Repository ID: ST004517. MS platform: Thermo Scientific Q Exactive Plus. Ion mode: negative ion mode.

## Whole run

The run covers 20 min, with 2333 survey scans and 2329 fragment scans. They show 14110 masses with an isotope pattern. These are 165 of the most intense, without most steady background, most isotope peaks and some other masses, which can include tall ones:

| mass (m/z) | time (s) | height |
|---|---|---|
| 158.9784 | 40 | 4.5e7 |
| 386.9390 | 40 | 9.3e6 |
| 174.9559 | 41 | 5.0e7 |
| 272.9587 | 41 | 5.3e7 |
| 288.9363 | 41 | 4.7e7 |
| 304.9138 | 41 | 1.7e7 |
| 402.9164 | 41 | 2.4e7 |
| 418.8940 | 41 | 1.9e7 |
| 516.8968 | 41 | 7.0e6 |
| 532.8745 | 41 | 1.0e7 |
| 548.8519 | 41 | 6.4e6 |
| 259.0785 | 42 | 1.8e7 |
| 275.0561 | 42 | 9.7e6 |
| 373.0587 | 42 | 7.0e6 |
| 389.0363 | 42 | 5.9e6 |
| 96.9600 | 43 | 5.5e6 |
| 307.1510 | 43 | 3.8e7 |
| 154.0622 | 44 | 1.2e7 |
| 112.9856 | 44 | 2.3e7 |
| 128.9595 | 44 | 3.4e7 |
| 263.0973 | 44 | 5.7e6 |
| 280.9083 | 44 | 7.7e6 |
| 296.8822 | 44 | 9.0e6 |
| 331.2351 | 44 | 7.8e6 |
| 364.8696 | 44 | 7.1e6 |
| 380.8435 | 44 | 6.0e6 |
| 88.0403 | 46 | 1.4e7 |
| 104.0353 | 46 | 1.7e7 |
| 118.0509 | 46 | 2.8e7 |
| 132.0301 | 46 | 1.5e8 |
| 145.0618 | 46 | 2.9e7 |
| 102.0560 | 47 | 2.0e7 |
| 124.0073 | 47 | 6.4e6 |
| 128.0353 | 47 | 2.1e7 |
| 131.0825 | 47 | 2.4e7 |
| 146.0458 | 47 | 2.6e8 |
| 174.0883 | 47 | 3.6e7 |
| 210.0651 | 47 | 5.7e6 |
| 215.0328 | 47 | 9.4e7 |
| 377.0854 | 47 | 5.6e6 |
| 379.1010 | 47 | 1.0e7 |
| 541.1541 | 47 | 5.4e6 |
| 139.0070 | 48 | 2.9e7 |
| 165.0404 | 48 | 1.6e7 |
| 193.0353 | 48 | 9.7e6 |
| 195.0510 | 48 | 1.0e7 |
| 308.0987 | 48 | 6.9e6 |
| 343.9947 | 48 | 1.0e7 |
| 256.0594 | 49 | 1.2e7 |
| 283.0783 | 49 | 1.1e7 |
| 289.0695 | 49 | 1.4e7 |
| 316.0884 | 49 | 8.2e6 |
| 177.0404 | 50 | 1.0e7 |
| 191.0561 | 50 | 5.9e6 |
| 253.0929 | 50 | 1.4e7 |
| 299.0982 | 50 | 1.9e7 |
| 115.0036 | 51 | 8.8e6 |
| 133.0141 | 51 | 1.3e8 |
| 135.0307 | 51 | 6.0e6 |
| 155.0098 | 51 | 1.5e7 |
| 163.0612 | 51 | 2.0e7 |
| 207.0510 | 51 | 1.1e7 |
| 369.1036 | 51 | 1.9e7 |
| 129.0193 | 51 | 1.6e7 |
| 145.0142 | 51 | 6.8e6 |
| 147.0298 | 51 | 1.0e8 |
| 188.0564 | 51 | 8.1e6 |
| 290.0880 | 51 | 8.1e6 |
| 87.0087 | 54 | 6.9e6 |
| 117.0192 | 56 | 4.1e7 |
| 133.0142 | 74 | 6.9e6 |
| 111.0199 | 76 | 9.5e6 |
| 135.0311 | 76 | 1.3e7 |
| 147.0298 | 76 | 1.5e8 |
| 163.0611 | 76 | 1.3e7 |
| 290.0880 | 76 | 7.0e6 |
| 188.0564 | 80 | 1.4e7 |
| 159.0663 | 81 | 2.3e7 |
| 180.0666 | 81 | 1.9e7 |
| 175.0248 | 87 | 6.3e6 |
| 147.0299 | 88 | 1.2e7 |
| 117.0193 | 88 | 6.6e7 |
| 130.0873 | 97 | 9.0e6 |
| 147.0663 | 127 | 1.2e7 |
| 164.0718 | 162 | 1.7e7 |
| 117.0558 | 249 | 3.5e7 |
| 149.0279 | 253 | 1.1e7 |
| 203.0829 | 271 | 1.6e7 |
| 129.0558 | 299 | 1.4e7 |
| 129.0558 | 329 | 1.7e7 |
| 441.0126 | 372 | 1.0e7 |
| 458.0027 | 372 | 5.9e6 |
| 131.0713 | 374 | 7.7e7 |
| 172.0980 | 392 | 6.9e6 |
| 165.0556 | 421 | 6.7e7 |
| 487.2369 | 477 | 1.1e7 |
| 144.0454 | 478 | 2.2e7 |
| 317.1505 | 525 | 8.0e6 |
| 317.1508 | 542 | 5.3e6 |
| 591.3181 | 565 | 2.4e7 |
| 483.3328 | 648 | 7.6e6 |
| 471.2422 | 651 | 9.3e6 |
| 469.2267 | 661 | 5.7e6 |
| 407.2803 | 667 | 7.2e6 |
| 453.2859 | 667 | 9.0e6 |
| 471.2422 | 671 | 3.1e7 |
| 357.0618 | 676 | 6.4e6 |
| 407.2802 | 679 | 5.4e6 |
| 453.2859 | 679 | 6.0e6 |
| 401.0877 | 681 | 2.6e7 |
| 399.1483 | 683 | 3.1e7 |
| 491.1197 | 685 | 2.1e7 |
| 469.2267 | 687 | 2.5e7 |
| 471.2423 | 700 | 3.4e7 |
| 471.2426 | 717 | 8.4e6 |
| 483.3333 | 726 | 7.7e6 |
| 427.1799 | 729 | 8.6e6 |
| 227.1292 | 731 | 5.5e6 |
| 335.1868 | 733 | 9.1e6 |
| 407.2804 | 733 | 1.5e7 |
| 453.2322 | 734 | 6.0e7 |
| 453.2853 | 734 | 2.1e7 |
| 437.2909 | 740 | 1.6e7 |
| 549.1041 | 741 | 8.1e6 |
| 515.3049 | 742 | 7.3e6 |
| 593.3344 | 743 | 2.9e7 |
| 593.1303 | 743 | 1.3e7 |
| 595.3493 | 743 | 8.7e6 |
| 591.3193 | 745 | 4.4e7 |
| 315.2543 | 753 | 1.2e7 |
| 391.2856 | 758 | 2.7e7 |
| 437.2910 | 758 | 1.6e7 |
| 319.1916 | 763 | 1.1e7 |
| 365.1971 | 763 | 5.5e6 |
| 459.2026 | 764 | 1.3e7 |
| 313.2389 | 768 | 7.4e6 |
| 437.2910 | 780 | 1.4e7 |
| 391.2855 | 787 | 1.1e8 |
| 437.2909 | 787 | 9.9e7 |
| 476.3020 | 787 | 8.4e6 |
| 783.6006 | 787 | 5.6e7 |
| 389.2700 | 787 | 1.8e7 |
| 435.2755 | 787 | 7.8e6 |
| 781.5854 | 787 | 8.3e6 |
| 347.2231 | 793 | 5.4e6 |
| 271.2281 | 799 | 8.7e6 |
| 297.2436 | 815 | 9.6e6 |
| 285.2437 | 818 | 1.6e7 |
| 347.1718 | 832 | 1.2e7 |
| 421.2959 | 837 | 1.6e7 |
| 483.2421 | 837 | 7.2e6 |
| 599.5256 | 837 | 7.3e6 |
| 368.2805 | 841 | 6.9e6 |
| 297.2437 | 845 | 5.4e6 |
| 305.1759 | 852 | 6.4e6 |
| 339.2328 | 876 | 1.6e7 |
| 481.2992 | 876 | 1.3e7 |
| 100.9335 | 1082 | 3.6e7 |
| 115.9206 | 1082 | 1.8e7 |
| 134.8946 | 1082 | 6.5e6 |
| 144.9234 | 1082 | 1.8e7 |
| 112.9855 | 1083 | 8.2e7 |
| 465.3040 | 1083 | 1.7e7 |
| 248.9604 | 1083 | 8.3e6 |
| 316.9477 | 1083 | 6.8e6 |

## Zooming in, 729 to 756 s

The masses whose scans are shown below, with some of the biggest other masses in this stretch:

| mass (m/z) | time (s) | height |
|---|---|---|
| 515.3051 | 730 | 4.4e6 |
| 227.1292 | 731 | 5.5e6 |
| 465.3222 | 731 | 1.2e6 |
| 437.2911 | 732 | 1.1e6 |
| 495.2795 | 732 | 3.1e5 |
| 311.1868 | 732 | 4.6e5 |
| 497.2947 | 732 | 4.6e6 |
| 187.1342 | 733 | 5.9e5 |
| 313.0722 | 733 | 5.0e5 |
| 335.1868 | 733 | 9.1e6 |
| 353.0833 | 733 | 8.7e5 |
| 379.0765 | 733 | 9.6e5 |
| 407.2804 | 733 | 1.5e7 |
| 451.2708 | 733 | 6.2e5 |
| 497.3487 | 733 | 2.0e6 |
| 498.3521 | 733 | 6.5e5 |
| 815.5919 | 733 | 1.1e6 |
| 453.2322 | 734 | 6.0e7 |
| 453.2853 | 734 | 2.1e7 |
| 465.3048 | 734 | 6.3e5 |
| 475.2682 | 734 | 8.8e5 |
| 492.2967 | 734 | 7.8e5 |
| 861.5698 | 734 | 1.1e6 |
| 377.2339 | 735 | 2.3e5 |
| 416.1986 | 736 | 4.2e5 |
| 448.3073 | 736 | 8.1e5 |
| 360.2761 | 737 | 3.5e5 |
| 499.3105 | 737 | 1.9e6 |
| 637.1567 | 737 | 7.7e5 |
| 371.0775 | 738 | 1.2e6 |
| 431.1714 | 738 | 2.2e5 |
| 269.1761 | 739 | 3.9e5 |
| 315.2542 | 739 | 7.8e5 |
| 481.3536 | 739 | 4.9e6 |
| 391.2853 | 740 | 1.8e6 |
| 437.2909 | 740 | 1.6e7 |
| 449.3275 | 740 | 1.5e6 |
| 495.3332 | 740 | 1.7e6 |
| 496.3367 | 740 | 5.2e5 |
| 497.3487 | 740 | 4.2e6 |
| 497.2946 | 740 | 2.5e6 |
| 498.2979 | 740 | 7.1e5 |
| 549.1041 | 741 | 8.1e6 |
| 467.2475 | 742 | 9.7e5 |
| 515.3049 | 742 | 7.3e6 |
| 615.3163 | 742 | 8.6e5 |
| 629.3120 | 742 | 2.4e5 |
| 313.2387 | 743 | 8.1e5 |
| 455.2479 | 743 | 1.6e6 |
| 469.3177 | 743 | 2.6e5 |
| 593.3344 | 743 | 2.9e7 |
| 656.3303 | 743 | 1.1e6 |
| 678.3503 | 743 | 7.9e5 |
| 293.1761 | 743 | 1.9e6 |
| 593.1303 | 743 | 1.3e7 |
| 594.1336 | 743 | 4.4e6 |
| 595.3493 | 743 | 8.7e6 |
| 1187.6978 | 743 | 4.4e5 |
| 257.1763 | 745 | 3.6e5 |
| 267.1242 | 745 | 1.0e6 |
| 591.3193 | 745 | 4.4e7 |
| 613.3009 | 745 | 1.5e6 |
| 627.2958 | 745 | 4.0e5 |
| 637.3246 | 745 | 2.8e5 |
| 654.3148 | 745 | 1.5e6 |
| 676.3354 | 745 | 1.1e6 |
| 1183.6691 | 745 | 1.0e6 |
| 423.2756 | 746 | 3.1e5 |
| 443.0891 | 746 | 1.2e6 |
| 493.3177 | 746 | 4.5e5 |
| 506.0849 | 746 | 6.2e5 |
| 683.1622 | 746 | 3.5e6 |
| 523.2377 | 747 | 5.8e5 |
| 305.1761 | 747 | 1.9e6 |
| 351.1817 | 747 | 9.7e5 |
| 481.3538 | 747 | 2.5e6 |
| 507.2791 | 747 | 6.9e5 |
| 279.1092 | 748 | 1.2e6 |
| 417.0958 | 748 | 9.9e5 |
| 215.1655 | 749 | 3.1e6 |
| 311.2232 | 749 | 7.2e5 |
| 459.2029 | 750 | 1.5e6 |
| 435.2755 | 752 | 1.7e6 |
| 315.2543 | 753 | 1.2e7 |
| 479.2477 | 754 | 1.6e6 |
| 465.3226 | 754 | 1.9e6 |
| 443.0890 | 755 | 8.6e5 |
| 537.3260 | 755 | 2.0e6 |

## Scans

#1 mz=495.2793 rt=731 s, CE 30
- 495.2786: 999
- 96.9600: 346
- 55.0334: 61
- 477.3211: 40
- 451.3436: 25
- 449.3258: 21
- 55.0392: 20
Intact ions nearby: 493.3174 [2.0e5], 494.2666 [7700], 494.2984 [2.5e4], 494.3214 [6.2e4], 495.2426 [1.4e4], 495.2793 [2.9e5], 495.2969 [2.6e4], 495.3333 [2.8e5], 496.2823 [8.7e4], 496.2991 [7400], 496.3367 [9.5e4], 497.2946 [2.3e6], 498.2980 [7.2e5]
Ion formula probably C27H43O6S-. Another ion of the same compound would help confirm this. Confidence 0.81. The spectrum may be mixed.
Fragment ions: 495.2786: precursor; 96.9600: HO4S-

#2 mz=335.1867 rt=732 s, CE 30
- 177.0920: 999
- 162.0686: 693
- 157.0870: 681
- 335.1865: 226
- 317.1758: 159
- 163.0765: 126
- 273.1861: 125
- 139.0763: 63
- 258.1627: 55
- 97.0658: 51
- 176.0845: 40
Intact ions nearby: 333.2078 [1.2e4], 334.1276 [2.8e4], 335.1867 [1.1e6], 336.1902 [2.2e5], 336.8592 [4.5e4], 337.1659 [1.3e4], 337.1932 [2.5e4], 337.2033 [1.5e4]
Ion formula C19H27O5-; adduct and structure open. Confidence 1.00.
Fragment ions: 335.1865: precursor; 317.1758: C19H25O4-; 273.1861: C18H25O2-; 177.0920: C11H13O2-; 163.0765: C10H11O2-; 162.0686: C10H10O2-•; 157.0870: C8H13O3-; 139.0763: C8H11O2-; 97.0658: C6H9O-

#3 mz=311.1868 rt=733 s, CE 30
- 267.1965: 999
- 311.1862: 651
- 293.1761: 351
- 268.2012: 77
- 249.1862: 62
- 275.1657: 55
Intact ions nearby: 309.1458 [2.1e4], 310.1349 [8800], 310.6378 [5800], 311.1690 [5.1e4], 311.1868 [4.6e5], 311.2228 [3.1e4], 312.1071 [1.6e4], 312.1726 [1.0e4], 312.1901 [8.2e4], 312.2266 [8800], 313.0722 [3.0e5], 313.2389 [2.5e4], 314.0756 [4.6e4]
C17H27O5-; most likely C17H28O5 as [M-H]-. No structure assigned. Confidence 0.98.
Chance of each structure for C17H28O5 [M-H]-: 11-(2-hydroxy-3,4-dimethyl-5-oxofuran-2-yl)undecanoic acid, CC1=C(C)C(O)(CCCCCCCCCCC(=O)O)OC1=O, p=0.35; not listed, p=0.65
Fragment ions: 311.1862: precursor; 293.1761: C17H25O4-; 275.1657: C17H23O3-; 267.1965: C16H27O3-; 249.1862: C16H25O2-

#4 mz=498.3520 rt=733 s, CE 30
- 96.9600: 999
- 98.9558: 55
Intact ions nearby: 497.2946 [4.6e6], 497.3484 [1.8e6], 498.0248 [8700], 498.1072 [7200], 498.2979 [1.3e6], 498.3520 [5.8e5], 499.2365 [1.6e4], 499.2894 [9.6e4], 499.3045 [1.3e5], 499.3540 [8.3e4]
Ion formula probably C28H49O7-. The selected precursor is its M+1 isotope peak. The spectrum may be mixed.

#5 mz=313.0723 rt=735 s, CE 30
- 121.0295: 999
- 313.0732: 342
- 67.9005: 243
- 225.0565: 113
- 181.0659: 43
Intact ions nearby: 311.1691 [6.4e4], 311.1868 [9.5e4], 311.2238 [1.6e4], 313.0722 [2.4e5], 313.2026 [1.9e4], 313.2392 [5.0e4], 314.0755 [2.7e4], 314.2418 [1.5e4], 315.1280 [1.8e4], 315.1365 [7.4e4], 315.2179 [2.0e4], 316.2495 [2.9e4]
C17H13O6-; most likely C17H14O6 as [M-H]-. No structure assigned. Confidence 0.96.
Fragment ions: 313.0732: precursor; 181.0659: C13H9O-; 121.0295: C7H5O2-

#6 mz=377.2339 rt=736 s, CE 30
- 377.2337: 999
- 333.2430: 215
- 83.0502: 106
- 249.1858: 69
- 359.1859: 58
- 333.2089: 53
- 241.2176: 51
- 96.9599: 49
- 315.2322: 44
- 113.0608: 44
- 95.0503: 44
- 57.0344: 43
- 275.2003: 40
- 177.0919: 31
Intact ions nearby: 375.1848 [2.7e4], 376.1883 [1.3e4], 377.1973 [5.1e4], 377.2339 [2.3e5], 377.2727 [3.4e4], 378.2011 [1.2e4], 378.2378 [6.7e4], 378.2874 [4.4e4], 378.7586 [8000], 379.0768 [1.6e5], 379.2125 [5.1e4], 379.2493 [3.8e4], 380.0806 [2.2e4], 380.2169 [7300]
C22H33O5-; most likely C22H34O5 as [M-H]-. No structure assigned. Confidence 0.91.
Fragment ions: 377.2337: precursor; 333.2430: C21H33O3-; 315.2322: C21H31O2-; 249.1858: C16H25O2-; 241.2176: C15H29O2-; 177.0919: C11H13O2-; 113.0608: C6H9O2-; 95.0503: C6H7O-; 83.0502: C5H7O-; 57.0344: C3H5O-

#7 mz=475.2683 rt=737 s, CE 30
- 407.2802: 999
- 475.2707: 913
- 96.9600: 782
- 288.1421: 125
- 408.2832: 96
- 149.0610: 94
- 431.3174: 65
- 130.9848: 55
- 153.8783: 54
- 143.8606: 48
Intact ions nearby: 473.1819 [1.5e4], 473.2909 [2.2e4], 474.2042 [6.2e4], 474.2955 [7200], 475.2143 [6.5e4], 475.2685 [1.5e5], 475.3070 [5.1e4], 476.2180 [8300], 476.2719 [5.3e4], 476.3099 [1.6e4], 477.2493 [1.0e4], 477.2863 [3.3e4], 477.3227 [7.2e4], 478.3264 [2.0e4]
Ion formula C25H40NaO7-; adduct and structure open. Another ion of the same compound would help confirm this. Confidence 0.97.
Fragment ions: 475.2707: precursor; 407.2802: C24H39O5-; 149.0610: C9H9O2-

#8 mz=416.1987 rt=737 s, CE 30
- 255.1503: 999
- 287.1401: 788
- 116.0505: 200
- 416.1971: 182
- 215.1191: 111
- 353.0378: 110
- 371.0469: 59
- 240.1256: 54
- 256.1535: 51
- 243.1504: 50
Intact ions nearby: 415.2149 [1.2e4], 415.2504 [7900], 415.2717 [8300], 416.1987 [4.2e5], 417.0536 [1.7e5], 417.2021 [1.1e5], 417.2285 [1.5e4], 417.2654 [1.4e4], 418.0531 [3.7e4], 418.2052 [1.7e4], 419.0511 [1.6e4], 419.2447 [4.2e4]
C25H26N3O3-; most likely C25H27N3O3 as [M-H]-. No structure assigned. Confidence 0.94.
Fragment ions: 416.1971: precursor; 287.1401: C16H19N2O3-; 255.1503: C16H19N2O-; 243.1504: C15H19N2O-; 215.1191: C13H15N2O-; 116.0505: C8H6N-

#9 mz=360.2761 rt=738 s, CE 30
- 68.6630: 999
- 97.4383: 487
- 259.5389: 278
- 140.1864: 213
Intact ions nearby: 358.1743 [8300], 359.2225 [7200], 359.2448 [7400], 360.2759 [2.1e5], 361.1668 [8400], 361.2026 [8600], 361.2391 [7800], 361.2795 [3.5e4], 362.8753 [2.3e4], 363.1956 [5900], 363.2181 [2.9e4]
Ion formula probably C19H38NO5-. A better scan would help confirm this. Much of the strong signal is not assigned to this ion.

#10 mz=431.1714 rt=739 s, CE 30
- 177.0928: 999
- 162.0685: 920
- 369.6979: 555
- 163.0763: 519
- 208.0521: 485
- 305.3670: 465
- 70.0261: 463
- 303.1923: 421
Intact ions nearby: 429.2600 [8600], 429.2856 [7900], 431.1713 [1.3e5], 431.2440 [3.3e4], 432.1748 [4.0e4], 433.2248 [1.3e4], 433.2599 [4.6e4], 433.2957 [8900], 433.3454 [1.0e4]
Ion formula probably C23H27O8-. Confidence 0.77.
Fragment ions: 208.0521: C14H8O2-•; 177.0928: C11H13O2-; 163.0763: C10H11O2-; 162.0685: C10H10O2-•

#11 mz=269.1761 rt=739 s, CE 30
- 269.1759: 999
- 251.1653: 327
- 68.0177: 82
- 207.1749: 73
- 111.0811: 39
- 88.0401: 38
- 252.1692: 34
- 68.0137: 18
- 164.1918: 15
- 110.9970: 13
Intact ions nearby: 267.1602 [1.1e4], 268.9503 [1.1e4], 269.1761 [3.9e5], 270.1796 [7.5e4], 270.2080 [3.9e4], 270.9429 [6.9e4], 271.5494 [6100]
Neutral losses: H2O to 251.1653. Ranked ion formulas (unconfirmed): C15H25O4- 0.93. Top candidate: [M-H]- of C15H26O4. Under C15H25O4-: peaks explained: 251.1653 C15H23O3-, 207.1749 C14H23O-, 111.0811 C7H11O-.

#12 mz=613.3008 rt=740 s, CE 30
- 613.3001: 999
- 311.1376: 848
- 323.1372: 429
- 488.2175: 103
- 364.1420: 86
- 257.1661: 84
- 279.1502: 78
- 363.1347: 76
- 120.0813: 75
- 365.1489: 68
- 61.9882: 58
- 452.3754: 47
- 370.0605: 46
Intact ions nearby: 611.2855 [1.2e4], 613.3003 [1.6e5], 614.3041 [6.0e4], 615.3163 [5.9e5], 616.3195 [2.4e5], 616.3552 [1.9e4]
Ion formula C33H42N4NaO6-; adduct and structure open. Confidence 0.98. Class: Tetrapyrroles and derivatives. Another ion of the same compound would help confirm this.
Fragment ions: 613.3001: precursor; 364.1420: C22H19N3NaO-; 363.1347: C21H19N2O4-; 323.1372: C17H20N2NaO3-; 311.1376: C16H20N2NaO3-; 279.1502: C18H19N2O-; 257.1661: C16H21N2O-; 120.0813: C8H10N-

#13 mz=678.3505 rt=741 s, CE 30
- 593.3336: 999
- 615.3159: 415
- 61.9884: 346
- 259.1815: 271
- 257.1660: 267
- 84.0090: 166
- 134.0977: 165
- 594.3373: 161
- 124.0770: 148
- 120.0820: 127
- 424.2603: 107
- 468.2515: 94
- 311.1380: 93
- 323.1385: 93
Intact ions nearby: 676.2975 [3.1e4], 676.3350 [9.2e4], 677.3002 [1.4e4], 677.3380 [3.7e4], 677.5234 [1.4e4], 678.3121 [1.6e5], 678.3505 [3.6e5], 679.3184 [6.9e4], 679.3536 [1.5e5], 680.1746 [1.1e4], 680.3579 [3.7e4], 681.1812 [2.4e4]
Unassigned.

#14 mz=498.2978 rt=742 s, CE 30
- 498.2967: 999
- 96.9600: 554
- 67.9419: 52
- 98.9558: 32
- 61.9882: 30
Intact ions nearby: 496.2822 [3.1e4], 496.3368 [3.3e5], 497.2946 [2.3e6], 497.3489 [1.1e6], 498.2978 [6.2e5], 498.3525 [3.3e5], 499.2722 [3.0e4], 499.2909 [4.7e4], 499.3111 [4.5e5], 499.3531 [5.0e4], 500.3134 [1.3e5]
Ion formula probably C27H45O6S-. The selected precursor is its M+1 isotope peak. Confidence 0.66.

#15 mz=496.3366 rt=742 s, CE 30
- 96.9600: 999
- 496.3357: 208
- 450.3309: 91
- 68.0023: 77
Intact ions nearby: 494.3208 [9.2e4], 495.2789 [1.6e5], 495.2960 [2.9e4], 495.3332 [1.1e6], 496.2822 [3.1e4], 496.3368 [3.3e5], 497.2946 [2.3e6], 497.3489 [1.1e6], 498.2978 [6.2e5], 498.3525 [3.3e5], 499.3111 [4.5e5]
Ion formula probably C28H47O7-. The selected precursor is its M+1 isotope peak.

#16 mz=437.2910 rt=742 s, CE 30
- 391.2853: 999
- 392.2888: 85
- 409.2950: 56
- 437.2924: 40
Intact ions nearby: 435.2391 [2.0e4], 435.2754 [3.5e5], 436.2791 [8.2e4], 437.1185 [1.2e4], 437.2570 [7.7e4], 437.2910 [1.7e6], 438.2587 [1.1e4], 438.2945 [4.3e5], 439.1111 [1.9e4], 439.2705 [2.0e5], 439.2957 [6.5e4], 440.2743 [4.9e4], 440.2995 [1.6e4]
Ion formula C25H41O6-; adduct and structure open. Confidence 1.00. Class: Steroids and steroid derivatives.
Fragment ions: 437.2924: precursor; 409.2950: C24H41O5-; 391.2853: C24H39O4-

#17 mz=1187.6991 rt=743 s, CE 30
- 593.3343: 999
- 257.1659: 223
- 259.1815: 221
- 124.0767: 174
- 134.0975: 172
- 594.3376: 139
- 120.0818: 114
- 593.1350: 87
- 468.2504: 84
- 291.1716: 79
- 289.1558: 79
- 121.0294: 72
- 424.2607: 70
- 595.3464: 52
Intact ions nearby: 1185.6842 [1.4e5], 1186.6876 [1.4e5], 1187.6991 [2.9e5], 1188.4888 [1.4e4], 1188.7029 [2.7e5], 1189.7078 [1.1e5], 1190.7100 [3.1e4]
Unassigned.

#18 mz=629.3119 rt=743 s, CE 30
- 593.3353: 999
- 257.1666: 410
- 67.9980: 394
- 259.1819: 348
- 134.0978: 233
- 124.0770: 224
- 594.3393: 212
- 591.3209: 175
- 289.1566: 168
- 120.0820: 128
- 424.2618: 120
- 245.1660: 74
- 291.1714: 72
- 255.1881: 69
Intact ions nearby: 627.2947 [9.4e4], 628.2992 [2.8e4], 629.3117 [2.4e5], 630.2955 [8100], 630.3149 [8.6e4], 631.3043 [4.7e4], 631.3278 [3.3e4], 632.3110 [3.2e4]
Neutral losses: HCl to 593.3353.

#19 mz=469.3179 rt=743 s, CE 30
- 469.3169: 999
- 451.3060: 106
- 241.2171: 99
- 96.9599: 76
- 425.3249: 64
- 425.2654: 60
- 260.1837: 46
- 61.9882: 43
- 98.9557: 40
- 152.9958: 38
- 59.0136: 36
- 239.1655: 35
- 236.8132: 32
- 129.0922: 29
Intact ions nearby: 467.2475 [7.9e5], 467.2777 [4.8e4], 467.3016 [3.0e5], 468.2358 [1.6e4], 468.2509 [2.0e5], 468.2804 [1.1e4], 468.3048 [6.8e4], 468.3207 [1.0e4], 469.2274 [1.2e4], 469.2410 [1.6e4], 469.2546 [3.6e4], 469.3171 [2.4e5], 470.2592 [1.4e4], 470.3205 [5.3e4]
Ion formula probably C26H45O7-.

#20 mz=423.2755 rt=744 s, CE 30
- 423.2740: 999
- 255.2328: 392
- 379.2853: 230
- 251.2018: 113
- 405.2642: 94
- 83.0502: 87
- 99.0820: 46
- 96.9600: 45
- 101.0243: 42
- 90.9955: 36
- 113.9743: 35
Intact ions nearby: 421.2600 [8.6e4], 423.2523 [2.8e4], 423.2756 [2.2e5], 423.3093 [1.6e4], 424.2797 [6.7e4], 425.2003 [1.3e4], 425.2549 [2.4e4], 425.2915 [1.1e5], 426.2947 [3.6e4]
Ion formula C24H39O6-; adduct and structure open. Confidence 1.00.
Fragment ions: 423.2740: precursor; 405.2642: C24H37O5-; 379.2853: C23H39O4-; 255.2328: C16H31O2-; 251.2018: C16H27O2-; 101.0243: C4H5O3-; 99.0820: C6H11O-; 83.0502: C5H7O-

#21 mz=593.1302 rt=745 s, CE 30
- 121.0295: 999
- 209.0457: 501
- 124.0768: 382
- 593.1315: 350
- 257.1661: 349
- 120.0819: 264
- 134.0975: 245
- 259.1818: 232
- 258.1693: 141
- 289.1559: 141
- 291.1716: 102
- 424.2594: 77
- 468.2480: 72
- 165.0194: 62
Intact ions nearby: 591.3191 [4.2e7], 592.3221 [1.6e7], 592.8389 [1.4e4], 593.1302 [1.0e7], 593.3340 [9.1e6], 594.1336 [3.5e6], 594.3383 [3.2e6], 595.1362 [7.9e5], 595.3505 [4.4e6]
Ion formula C30H25O13-; adduct and structure open. A better scan would help confirm this.

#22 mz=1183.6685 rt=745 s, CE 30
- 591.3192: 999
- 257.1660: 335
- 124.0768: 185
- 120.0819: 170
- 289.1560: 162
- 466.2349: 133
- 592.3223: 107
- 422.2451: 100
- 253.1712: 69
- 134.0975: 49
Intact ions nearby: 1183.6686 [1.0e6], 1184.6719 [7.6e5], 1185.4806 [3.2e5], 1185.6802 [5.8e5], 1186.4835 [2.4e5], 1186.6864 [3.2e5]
Not annotated.

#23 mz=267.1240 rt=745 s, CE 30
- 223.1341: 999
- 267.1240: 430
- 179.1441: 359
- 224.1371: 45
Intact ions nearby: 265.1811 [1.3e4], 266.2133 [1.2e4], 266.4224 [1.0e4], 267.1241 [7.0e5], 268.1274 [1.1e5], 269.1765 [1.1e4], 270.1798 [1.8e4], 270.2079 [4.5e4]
C14H19O5-; most likely C14H20O5 as [M-H]-. No structure assigned. Confidence 0.99.
Chance of each structure for C14H20O5 [M-H]-: CCCCCc1oc(CCC(=O)O)c(C(=O)O)c1C, p=0.45; 2-(2-carboxyethyl)-4,5-dipropylfuran-3-carboxylic acid, CCCc1oc(CCC(=O)O)c(C(=O)O)c1CCC, p=0.04; not listed, p=0.51
Fragment ions: 267.1240: precursor; 223.1341: C13H19O3-; 179.1441: C12H19O-

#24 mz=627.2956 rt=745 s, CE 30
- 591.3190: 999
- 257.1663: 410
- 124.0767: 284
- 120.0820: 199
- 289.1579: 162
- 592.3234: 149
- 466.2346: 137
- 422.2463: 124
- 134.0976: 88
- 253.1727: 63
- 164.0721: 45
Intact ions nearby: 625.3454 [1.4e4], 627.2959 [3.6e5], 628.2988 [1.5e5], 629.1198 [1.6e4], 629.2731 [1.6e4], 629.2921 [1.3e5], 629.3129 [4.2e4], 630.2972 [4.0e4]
C33H44ClN4O6-; most likely C33H44N4O6 as [M+Cl]-. No structure assigned. Confidence 0.94. Class: Tetrapyrroles and derivatives.
Chance of each structure for C33H44N4O6 [M+Cl]-: CCC1=C(C)C(Cc2[nH]c(Cc3[nH]c(C=C4NC(=O)C(C)C4CC)c(C)c3CCC(=O)O)c(CCC(=O)O)c2C)NC1=O, p=0.24; CCC1=C(C)C(Cc2[nH]c(Cc3[nH]c(CC4NC(=O)C(CC)=C4C)c(C)c3CCC(=O)O)c(CCC(=O)O)c2C)NC1=O, p=0.04; not listed, p=0.72
Fragment ions: 591.3190: C33H43N4O6-; 422.2463: C24H37ClNO3-; 289.1579: C15H26ClO3-; 257.1663: C16H21N2O-; 253.1727: C16H26Cl-; 164.0721: C9H10NO2-; 134.0976: C9H12N-; 124.0767: C7H10NO-; 120.0820: C8H10N-

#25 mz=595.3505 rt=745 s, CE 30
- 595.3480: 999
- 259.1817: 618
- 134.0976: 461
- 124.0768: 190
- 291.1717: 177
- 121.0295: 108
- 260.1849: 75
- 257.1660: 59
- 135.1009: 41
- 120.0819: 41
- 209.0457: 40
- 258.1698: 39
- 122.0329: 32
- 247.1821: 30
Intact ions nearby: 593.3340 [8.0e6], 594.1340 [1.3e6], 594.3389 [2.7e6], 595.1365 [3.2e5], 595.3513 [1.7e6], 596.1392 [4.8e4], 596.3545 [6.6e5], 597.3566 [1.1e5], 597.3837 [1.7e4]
[M-H]- of C33H48N4O6, probably Stercobilinogen, CCC1C(=O)NC(Cc2[nH]c(Cc3[nH]c(CC4NC(=O)C(C)C4CC)c(C)c3CCC(=O)O)c(CCC(=O)O)c2C)C1C. Confidence 0.71. Class: Tetrapyrroles and derivatives.
Chance of each structure for C33H48N4O6 [M-H]-: Stercobilinogen, CCC1C(=O)NC(Cc2[nH]c(Cc3[nH]c(CC4NC(=O)C(C)C4CC)c(C)c3CCC(=O)O)c(CCC(=O)O)c2C)C1C, p=0.71; not listed, p=0.29
Fragment ions: 595.3480: precursor; 291.1717: C16H23N2O3-; 259.1817: C16H23N2O-; 257.1660: C16H21N2O-; 247.1821: C15H23N2O-; 134.0976: C9H12N-; 124.0768: C7H10NO-; 121.0295: C7H5O2-; 120.0819: C8H10N-

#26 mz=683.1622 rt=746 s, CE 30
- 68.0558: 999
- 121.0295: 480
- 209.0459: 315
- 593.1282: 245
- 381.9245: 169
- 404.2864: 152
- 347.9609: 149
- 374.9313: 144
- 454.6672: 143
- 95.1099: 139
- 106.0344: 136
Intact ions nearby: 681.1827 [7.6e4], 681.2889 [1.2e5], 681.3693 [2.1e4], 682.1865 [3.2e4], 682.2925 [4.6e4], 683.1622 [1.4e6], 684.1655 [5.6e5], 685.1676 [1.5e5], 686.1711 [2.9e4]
Ion formula probably C33H31O16-. Much of the strong signal is not assigned to this ion.

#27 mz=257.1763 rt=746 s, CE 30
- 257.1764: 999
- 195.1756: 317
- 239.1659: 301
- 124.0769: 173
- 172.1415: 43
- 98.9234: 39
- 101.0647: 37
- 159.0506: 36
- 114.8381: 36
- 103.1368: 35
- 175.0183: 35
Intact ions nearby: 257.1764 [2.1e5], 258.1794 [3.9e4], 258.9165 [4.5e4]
C14H25O4-; most likely C14H26O4 as [M-H]-. No structure assigned. A better scan would help confirm this. Confidence 0.92.
Fragment ions: 257.1764: precursor; 239.1659: C14H23O3-; 195.1756: C13H23O-

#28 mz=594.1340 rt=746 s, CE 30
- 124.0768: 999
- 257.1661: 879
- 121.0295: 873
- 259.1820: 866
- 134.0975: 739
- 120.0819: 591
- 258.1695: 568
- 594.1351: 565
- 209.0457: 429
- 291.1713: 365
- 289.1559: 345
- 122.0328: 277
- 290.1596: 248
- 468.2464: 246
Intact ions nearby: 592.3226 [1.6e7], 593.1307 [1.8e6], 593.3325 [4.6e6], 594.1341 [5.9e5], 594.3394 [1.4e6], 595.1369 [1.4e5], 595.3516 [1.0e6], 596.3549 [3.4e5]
Ion formula C30H25O13-; adduct and structure open. The selected precursor is its M+1 isotope peak. The spectrum may be mixed.

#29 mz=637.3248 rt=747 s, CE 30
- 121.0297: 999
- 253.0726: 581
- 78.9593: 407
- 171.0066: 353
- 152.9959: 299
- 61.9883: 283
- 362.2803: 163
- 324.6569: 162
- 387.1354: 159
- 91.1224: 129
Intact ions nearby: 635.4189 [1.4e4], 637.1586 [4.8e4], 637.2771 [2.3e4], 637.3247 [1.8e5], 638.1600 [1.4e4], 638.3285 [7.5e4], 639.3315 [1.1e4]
Appears at about the same time as scan 24, and the two masses fit one molecule, C33H44N4O6, as [M+Cl]- there and [M+HCOO]- here. That would make the ion C34H45N4O8-.
Fragment ions: 387.1354: C23H19N2O4-; 362.2803: C21H36N3O2-; 253.0726: C13H9N4O2-; 121.0297: C7H5O2-

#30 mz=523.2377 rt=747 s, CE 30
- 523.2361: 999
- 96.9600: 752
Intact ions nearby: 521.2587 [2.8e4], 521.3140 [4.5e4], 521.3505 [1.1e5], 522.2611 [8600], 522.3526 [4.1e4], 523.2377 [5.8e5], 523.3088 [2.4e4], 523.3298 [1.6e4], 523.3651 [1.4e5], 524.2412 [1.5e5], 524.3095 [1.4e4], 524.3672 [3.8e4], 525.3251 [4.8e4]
Ion formula probably C27H39O8S-. Confidence 0.51.
Chance of each structure for C27H40O8S [M-H]-: CC1CCC2(OC1)OC1CC3C4C(=O)C=C5CC(O)CC(OS(=O)(=O)O)C5(C)C4CCC3(C)C1C2C, p=0.21; not listed, p=0.79
Fragment ions: 523.2361: precursor; 96.9600: HO4S-

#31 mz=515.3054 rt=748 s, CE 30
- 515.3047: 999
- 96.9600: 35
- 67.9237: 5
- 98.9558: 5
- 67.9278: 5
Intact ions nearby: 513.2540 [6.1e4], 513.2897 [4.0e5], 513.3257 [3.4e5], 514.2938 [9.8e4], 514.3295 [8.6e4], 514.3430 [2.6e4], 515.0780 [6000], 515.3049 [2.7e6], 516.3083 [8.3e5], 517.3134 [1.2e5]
Ion formula probably C27H47O7S-. Confidence 0.51. Class: Steroids and steroid derivatives.
Chance of each structure for C27H48O7S [M-H]-: CC(CO)CCCC(C)C1CCC2C3C(O)CC4C(O)C(OS(=O)(=O)O)CCC4(C)C3CCC12C, p=0.28; CC(C)C(CCC(C)C1CC(O)C2C3CC(O)C4CC(O)CCC4(C)C3CCC12C)OS(=O)(=O)O, p=0.03; CC(CCCC(C)C1CCC2C3C(O)CC4C(O)C(O)CCC4(C)C3CCC12C)COS(=O)(=O)O, p=0.03; not listed, p=0.66
Fragment ions: 515.3047: precursor; 96.9600: HO4S-

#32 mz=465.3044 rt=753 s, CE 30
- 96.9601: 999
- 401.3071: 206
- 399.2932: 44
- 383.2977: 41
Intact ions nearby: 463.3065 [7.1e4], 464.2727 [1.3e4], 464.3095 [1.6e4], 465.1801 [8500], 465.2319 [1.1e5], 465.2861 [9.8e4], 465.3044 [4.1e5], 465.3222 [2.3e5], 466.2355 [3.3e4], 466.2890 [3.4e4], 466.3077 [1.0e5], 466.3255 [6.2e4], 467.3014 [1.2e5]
[M-H]- of C27H46O4S; a weak lead is cholesterol sulfate, CC(C)CCCC(C)C1CCC2C3CC=C4CC(OS(=O)(=O)O)CCC4(C)C3CCC12C or something close to it. Confidence 0.66. The spectrum may be mixed.
Chance of each structure for C27H46O4S [M-H]-: cholesterol sulfate, CC(C)CCCC(C)C1CCC2C3CC=C4CC(OS(=O)(=O)O)CCC4(C)C3CCC12C, p=0.30; CC(CCC(C)(C)C)C1CCC2C3CC=C4CC(OS(=O)(=O)O)CCC4(C)C3CCC12C, p=0.04; not listed, p=0.66
Fragment ions: 401.3071: C26H41O3-; 399.2932: C23H43O3S-; 383.2977: C23H43O2S-; 96.9601: HO4S-

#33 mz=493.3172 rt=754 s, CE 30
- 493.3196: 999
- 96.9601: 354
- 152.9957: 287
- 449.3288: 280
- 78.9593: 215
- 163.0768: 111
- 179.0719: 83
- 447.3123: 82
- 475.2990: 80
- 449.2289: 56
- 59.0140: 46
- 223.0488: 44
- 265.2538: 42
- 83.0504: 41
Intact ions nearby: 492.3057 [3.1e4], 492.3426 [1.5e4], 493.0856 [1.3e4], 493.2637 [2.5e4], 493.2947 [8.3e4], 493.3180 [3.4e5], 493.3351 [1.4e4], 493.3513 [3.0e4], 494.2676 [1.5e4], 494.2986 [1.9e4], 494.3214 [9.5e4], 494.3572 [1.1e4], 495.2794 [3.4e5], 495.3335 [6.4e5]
Neutral losses: CH2O2 to 447.3123.

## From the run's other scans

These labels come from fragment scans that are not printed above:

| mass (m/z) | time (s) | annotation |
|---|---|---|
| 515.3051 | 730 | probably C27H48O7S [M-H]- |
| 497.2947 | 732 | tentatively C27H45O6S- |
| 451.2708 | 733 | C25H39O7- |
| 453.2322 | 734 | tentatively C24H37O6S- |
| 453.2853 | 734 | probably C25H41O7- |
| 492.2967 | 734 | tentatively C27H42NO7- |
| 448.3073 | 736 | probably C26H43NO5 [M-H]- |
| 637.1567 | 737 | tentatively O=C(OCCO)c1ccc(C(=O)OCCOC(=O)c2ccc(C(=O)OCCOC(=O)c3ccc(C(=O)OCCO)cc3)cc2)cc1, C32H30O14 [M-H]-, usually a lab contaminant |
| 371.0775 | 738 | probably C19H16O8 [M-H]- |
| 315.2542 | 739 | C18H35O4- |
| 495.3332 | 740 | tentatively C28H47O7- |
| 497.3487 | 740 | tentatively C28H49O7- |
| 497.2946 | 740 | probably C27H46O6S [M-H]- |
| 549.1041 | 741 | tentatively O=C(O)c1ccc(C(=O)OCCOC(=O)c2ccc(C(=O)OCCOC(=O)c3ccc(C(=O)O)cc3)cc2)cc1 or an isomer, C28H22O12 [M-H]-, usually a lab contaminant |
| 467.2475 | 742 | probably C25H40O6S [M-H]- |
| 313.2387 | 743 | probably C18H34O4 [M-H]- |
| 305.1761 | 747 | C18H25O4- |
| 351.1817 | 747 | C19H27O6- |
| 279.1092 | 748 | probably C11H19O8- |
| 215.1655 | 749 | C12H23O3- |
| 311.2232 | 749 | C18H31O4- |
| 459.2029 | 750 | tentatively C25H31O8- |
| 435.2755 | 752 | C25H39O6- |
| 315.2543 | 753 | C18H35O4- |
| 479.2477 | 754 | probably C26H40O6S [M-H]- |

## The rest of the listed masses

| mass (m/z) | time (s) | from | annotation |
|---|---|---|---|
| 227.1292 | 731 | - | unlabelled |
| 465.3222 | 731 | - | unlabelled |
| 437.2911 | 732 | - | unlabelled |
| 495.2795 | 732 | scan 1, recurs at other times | tentatively C27H43O6S- (the spectrum may be mixed) (perhaps background, or a peak's tail) |
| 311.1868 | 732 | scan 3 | probably C17H28O5 [M-H]- |
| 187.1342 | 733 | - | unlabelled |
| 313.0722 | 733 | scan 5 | probably C17H14O6 [M-H]- |
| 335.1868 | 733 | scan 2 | C19H27O5- |
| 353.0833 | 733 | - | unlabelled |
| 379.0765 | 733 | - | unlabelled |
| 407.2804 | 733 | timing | probably [M-H]- of the molecule that gives 453.2853 (C24H40O5) |
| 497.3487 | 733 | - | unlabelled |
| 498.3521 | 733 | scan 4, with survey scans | probably an isotope peak of 497.3487 |
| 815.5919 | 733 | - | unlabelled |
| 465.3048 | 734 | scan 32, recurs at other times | tentatively cholesterol sulfate or an isomer, C27H46O4S [M-H]- (the spectrum may be mixed) (perhaps background, or a peak's tail) |
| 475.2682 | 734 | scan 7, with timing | probably [M-H+HCOONa]- of the molecule that gives 453.2853 (C24H40O5) |
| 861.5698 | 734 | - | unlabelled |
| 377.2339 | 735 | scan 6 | probably C22H34O5 [M-H]- |
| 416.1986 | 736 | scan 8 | probably C25H27N3O3 [M-H]- |
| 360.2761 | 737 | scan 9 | tentatively C19H38NO5- (the spectrum may be mixed) |
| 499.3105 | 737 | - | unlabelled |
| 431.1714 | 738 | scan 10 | tentatively C23H27O8- |
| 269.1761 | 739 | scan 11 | unlabelled |
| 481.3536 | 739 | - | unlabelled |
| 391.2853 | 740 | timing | probably an in-source fragment of the molecule that gives 437.2909 (C25H41O6-) |
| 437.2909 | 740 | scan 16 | C25H41O6- |
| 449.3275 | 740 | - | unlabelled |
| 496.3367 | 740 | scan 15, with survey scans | probably an isotope peak of 495.3332 |
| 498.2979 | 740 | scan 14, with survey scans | probably an isotope peak of 497.2946 |
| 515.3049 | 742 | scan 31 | tentatively C27H47O7S- |
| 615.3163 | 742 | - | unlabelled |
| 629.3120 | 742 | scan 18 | unlabelled |
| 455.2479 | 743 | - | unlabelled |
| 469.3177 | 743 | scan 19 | tentatively C26H45O7- |
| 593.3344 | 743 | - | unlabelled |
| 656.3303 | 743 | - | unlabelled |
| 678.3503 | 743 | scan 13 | unlabelled |
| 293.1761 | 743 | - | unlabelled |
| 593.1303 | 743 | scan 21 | probably C30H25O13- |
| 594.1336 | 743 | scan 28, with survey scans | probably an isotope peak of 593.1303 |
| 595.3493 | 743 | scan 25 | likely Stercobilinogen, C33H48N4O6 [M-H]- |
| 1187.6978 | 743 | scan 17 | unlabelled |
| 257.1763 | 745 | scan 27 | probably C14H26O4 [M-H]- |
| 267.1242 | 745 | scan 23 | probably C14H20O5 [M-H]- |
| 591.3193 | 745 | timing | probably [M-H]- of the molecule that gives 627.2958 (C33H44N4O6) |
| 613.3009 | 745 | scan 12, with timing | probably [M+Na-2H]- of the molecule that gives 627.2958 (C33H44N4O6) |
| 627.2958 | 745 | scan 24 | probably C33H44N4O6 [M+Cl]- |
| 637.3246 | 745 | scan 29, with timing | probably [M+HCOO]- of the molecule that gives 627.2958 (C33H44N4O6) |
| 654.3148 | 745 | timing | probably [M+NO3]- of the molecule that gives 627.2958 (C33H44N4O6) |
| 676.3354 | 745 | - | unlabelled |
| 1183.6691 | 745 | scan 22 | unlabelled |
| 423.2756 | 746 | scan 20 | C24H39O6- |
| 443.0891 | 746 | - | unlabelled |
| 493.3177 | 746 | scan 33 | unlabelled |
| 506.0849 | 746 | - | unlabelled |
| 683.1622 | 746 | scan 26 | tentatively C33H31O16- (the spectrum may be mixed) |
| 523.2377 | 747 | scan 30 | tentatively C27H39O8S- |
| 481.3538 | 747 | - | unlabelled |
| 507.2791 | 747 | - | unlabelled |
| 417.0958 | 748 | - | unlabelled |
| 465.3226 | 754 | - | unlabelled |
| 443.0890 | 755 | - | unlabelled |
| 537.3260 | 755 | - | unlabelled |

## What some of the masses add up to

- At 734 s, 3 masses probably come from one molecule, C24H40O5: 453.2853 [M+HCOO]-, 407.2804 [M-H]- and 475.2682 [M-H+HCOONa]-.
- At 745 s, 5 masses probably come from one molecule, C33H44N4O6: 627.2958 [M+Cl]-, 591.3193 [M-H]-, 637.3246 [M+HCOO]-, 654.3148 [M+NO3]- and 613.3009 [M+Na-2H]-.